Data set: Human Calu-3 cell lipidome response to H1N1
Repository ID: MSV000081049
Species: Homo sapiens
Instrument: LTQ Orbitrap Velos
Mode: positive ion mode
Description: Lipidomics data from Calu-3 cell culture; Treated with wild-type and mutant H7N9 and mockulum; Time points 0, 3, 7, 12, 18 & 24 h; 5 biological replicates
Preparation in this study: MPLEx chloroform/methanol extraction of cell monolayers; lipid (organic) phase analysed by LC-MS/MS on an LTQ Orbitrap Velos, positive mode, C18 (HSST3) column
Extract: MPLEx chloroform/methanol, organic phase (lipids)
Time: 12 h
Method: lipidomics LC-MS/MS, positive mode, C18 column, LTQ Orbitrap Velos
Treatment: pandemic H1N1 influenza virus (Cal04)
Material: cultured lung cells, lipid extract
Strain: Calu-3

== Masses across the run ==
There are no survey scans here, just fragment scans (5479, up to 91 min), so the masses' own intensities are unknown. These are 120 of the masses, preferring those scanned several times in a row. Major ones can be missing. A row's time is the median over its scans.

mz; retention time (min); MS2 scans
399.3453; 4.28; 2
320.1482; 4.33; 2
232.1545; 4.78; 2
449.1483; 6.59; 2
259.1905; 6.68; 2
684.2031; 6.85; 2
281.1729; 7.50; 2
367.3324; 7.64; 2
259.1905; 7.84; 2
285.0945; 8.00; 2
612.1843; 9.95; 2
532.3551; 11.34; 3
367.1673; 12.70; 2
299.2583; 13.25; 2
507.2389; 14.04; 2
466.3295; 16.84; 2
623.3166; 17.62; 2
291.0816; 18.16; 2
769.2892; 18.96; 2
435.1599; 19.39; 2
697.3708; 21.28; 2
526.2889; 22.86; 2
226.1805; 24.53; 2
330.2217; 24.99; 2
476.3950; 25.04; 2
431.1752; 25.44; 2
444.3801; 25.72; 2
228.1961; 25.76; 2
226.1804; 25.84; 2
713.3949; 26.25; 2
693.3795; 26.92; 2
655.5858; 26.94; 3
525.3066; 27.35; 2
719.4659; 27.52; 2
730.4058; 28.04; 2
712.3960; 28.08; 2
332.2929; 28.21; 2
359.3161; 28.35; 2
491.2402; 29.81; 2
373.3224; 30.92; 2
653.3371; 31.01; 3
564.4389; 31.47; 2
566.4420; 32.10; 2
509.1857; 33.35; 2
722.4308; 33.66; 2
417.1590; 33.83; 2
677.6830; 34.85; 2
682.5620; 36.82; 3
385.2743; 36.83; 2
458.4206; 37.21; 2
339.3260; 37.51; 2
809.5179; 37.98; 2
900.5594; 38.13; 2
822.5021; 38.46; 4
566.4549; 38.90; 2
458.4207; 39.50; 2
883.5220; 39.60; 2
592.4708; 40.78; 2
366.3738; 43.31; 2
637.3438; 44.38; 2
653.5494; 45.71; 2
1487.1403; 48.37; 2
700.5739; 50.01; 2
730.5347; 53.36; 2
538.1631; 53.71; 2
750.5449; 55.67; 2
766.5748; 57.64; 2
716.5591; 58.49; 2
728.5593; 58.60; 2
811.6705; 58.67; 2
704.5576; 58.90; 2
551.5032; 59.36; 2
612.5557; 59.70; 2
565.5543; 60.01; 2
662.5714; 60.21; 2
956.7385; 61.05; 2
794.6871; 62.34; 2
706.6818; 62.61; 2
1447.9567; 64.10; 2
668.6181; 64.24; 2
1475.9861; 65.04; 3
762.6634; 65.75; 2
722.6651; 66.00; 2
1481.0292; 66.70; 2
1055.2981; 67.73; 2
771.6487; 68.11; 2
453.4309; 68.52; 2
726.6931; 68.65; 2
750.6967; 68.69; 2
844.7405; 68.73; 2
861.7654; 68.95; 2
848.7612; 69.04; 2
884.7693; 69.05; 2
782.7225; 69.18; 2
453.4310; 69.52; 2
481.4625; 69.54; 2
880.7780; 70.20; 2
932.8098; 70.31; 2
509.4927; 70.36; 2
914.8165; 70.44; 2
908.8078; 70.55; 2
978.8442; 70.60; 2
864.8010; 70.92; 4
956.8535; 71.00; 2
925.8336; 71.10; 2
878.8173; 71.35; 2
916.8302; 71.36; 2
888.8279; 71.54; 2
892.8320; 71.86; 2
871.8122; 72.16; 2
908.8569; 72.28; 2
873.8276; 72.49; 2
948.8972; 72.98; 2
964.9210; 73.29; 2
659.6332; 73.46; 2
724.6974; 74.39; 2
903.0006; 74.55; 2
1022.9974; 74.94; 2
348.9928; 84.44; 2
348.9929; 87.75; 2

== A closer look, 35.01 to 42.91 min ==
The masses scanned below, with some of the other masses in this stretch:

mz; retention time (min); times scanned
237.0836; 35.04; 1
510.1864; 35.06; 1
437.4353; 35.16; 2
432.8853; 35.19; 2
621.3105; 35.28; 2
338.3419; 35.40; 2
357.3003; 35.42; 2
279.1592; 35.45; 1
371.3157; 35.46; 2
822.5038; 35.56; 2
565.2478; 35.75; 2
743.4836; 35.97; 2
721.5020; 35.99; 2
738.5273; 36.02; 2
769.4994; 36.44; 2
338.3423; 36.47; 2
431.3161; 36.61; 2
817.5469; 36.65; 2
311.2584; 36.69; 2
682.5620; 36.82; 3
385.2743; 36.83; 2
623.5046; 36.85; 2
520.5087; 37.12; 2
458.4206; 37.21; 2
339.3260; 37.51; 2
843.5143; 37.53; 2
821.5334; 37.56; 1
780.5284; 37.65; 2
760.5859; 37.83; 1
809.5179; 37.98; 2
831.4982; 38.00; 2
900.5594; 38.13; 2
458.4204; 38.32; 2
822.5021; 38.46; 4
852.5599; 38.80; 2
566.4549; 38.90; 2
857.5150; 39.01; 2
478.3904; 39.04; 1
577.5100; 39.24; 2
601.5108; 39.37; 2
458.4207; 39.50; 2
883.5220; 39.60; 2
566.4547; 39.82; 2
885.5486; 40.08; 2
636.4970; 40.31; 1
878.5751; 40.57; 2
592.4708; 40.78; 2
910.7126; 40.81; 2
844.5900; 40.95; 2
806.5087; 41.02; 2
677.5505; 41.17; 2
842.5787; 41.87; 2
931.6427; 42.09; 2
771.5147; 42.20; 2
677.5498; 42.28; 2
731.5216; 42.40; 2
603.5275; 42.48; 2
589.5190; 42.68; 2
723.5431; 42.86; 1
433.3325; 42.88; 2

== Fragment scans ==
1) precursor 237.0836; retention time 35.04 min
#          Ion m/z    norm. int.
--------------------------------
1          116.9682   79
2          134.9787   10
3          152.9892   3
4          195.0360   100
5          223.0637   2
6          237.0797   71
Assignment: Reads as inorganic or metal-containing ion. (p = 0.93)

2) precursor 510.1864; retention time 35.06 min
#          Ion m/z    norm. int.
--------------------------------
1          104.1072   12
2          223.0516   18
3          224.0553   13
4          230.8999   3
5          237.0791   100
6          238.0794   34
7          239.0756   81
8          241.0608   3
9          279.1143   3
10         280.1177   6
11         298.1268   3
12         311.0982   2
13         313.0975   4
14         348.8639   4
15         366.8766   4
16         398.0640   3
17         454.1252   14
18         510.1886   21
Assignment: Losses from the precursor: C4H8 to 454.1252. Low-mass fragments fit 104.1072 C5H14NO+.

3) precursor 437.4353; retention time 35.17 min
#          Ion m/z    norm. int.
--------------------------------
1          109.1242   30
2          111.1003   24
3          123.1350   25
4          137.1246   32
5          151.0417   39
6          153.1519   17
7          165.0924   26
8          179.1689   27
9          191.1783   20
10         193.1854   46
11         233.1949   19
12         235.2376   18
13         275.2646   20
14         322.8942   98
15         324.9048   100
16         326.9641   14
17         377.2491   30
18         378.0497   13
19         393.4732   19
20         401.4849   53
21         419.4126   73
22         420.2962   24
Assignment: The ion is C29H57O2+. A better scan would help confirm this. Some main peaks are unassigned, so the spectrum may be mixed.

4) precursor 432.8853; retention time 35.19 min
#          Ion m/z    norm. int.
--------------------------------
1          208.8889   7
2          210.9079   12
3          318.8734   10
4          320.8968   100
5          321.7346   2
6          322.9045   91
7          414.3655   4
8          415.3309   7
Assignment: Reads as inorganic or metal-containing ion. A better scan would help confirm this. (p = 0.78)

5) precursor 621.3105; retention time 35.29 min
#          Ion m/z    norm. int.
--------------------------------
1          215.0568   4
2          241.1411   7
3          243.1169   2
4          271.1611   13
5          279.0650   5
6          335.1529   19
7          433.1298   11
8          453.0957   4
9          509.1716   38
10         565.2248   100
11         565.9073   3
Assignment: The ion is C33H51O7P2+. A better scan would help confirm this. Some main peaks are unassigned, so the spectrum may be mixed.

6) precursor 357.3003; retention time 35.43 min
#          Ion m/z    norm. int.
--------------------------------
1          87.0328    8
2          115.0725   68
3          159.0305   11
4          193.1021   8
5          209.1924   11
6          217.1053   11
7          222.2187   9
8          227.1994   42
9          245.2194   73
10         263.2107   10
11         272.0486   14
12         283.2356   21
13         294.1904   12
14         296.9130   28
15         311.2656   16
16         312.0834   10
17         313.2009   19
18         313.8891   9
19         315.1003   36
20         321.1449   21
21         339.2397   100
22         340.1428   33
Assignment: Tentative composition C21H41O4+. Some main peaks are unassigned, so the spectrum may be mixed.

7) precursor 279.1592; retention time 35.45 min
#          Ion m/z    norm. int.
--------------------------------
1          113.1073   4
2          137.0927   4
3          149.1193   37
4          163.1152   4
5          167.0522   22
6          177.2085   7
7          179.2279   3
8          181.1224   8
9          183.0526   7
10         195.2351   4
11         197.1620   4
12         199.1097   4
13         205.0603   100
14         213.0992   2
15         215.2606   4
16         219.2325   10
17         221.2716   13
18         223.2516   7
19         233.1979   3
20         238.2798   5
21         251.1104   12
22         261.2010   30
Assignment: Tentative composition C16H23O4+. A better scan would help confirm this. Some main peaks are unassigned, so the spectrum may be mixed.

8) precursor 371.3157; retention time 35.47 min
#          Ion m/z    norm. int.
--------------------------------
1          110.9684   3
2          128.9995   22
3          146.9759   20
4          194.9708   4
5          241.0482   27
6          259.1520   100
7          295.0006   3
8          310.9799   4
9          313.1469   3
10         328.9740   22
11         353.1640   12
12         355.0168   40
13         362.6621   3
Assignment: The ion is C22H43O4+. A better scan would help confirm this. Some main peaks are unassigned, so the spectrum may be mixed.

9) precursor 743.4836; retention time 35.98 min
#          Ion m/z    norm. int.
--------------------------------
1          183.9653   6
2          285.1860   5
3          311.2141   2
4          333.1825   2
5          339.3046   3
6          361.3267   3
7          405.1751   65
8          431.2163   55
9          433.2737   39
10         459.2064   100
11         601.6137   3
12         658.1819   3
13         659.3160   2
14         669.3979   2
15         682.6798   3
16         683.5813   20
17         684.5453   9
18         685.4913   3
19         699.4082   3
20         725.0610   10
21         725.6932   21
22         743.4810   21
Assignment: Peaks explained: 433.2737 C22H42O6P+, 431.2163 C19H37NaO7P+, 285.1860 C19H25O2+. Tentative composition C38H73NaO10P+.

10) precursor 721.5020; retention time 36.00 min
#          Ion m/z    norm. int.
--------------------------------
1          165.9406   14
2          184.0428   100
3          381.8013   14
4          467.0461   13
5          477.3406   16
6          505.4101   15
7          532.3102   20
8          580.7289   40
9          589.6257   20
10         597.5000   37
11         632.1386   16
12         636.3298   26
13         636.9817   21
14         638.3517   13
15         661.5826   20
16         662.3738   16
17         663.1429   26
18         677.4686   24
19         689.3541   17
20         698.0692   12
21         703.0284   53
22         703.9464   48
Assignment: The ion is C38H74O10P+. This ion alone may not settle the call.

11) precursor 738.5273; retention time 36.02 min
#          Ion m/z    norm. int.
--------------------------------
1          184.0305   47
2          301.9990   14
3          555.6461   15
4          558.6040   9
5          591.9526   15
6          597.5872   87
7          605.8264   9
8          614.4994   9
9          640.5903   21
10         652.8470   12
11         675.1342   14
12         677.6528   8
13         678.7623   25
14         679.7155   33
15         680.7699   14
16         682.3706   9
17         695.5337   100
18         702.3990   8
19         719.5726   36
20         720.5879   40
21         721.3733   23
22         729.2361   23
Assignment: The ion is C38H77NO10P+. A better scan would help confirm this.

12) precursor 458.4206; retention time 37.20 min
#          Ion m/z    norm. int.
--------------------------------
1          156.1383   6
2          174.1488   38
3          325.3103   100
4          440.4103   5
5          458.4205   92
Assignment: Ion C27H56NO4+, likely [M+H]+ of C27H55NO4; structure open. (p = 0.94).
Ranked candidates for C27H55NO4 [M+H]+: CCCCCCCCCCCCCCCCCC(=O)OC(C)CN(CC(C)O)CC(C)O (in silico), p=10%; something else, p=90%

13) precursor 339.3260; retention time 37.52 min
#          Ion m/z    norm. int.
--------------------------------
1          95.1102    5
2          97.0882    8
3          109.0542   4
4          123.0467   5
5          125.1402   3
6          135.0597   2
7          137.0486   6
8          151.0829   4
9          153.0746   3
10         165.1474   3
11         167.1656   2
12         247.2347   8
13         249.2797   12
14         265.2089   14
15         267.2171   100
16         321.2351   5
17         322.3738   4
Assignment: Tentative composition C22H43O2+. Some main peaks are unassigned, so the spectrum may be mixed.

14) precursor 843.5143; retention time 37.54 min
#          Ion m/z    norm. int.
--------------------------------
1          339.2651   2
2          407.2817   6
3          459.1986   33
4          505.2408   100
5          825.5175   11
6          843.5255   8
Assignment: Tentative composition C46H77NaO10P+. A better scan would help confirm this.

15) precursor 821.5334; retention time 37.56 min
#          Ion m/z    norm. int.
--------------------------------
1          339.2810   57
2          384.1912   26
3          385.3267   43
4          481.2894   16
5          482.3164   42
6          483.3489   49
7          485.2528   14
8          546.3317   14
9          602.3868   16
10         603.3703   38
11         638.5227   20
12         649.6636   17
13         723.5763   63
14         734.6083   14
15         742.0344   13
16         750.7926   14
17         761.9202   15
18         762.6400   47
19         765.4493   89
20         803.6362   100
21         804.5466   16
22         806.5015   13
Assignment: Tentative composition C46H78O10P+. This ion alone may not settle the call.

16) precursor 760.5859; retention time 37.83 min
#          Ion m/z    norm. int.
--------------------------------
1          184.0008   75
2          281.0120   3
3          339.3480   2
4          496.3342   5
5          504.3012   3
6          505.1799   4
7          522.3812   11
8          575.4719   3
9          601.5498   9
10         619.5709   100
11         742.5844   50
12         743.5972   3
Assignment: Lipid: PE 37:1 (C42H82NO8P, [M+H]+).

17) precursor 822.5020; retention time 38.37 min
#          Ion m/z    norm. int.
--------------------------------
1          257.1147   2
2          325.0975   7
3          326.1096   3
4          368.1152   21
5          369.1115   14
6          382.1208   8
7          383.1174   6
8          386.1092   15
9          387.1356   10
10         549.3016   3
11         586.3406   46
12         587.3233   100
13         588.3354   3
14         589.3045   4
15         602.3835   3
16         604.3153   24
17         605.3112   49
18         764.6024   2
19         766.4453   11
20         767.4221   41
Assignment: Ion C48H69N3NaO7+, likely [M+Na]+ of C48H69N3O7; structure open. A better scan would help confirm this. (p = 0.79).
Ranked candidates for C48H69N3O7 [M+Na]+: CC(C)(C)c1cc(Cn2c(=O)n(Cc3cc(C(C)(C)C)c(O)c(C(C)(C)C)c3)c(=O)n(Cc3cc(C(C)(C)C)c(O)c(C(C)(C)CO)c3)c2=O)cc(C(C)(C)C)c1O (in silico), p=5%; CC(C)(C)c1cc(Cn2c(=O)n(Cc3cc(C(C)(C)C)c(O)c(C(C)(C)C)c3)c(=O)n(C(O)c3cc(C(C)(C)C)c(O)c(C(C)(C)C)c3)c2=O)cc(C(C)(C)C)c1O (in silico), p=3%; CC(C)(C)c1cc(Cn2c(=O)n(Cc3cc(C(C)(C)C)c(O)c(C(C)(C)C)c3)c(=O)n(Cc3cc(C(C)(C)C)c(O)c(C(C)(C)C)c3O)c2=O)cc(C(C)(C)C)c1O (in silico), p=3%; something else, p=89%

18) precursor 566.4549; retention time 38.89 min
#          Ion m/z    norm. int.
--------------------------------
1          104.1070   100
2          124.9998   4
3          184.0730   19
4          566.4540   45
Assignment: Fragments: 184.0730 C5H15NO4P+, 104.1070 C5H14NO+. The ion is C30H65NO6P+. (p = 1.00)

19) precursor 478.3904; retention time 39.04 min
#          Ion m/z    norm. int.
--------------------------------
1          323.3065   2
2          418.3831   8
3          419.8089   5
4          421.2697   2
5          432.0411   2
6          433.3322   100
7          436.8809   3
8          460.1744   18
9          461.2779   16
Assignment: Losses from the precursor: C2H7N to 433.3322. Candidate ion formulas, none certain: C29H52NO4+, score 0.24.

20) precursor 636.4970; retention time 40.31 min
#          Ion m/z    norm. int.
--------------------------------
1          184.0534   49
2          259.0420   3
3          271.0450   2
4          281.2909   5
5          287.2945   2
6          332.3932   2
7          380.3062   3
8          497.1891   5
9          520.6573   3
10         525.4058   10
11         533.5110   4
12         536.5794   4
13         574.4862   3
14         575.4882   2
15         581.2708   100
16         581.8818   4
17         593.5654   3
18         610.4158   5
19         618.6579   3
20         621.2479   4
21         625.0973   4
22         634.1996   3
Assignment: Tentative composition C34H71NO7P+.

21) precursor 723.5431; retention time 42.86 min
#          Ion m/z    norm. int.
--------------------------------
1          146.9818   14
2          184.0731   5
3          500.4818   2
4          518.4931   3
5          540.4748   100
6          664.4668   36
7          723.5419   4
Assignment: [M+Na]+ of SM 34:2;O2, C39H77N2O6P. (p = 0.99)

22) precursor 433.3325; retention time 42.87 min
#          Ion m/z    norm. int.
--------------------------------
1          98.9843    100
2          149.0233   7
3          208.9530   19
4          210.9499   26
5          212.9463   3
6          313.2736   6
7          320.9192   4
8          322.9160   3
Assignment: Assigned product ions: 313.2736 C19H37O3+, 149.0233 C8H5O3+. Tentative composition C27H45O4+. Some main peaks are unassigned, so the spectrum may be mixed.

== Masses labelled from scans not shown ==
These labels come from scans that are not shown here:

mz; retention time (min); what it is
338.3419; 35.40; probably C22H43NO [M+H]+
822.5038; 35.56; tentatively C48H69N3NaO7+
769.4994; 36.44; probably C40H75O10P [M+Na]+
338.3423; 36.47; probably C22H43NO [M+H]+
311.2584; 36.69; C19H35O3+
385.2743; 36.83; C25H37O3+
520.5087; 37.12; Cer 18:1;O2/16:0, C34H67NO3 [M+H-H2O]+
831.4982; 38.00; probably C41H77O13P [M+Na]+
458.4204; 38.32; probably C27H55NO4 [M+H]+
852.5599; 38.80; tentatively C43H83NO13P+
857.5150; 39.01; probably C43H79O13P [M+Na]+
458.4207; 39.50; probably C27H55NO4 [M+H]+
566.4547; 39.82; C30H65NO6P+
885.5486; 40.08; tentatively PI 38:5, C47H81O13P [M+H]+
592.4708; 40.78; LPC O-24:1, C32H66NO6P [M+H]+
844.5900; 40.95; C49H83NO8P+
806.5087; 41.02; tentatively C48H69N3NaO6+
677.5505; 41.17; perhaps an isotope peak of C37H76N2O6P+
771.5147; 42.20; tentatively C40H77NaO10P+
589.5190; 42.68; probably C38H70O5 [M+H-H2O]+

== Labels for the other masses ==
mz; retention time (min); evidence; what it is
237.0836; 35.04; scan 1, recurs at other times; probably an inorganic or metal-containing ion (perhaps background, or a peak's tail)
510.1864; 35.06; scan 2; unknown
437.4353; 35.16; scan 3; probably C29H57O2+ (the spectrum may be mixed)
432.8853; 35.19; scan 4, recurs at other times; probably an inorganic or metal-containing ion (perhaps background, or a peak's tail)
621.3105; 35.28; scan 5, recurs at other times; probably C33H51O7P2+ (the spectrum may be mixed) (perhaps background, or a peak's tail)
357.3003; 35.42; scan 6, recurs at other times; tentatively C21H41O4+ (the spectrum may be mixed) (perhaps background, or a peak's tail)
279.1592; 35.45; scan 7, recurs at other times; tentatively C16H23O4+ (the spectrum may be mixed) (perhaps background, or a peak's tail)
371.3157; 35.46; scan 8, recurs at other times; probably C22H43O4+ (the spectrum may be mixed) (perhaps background, or a peak's tail)
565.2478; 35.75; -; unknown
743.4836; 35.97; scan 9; tentatively C38H73NaO10P+
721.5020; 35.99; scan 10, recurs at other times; probably C38H74O10P+ (perhaps background, or a peak's tail)
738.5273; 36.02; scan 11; probably C38H77NO10P+
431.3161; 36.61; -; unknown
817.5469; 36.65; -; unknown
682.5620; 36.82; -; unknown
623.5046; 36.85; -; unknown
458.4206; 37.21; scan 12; probably C27H55NO4 [M+H]+
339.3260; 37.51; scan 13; tentatively C22H43O2+ (the spectrum may be mixed)
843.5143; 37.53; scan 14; tentatively C46H77NaO10P+
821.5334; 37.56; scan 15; tentatively C46H78O10P+
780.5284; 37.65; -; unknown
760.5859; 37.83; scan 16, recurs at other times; PE 37:1, C42H82NO8P [M+H]+ (perhaps background, or a peak's tail)
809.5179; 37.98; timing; probably [M+H]+ of the molecule that gives 831.4982 (C41H77O13P)
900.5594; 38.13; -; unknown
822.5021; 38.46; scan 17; probably C48H69N3O7 [M+Na]+
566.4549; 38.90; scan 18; C30H65NO6P+
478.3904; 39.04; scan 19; unknown
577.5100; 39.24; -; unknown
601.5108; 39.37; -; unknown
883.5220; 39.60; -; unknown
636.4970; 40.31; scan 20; tentatively C34H71NO7P+
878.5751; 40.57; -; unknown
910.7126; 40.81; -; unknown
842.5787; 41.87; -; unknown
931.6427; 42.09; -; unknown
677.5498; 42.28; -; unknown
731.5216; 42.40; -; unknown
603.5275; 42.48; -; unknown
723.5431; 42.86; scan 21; SM 34:2;O2, C39H77N2O6P [M+Na]+
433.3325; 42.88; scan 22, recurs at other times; tentatively C27H45O4+ (the spectrum may be mixed) (perhaps background, or a peak's tail)

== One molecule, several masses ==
- At 38.00 min, 2 masses probably come from one molecule, C41H77O13P: 831.4982 [M+Na]+ and 809.5179 [M+H]+.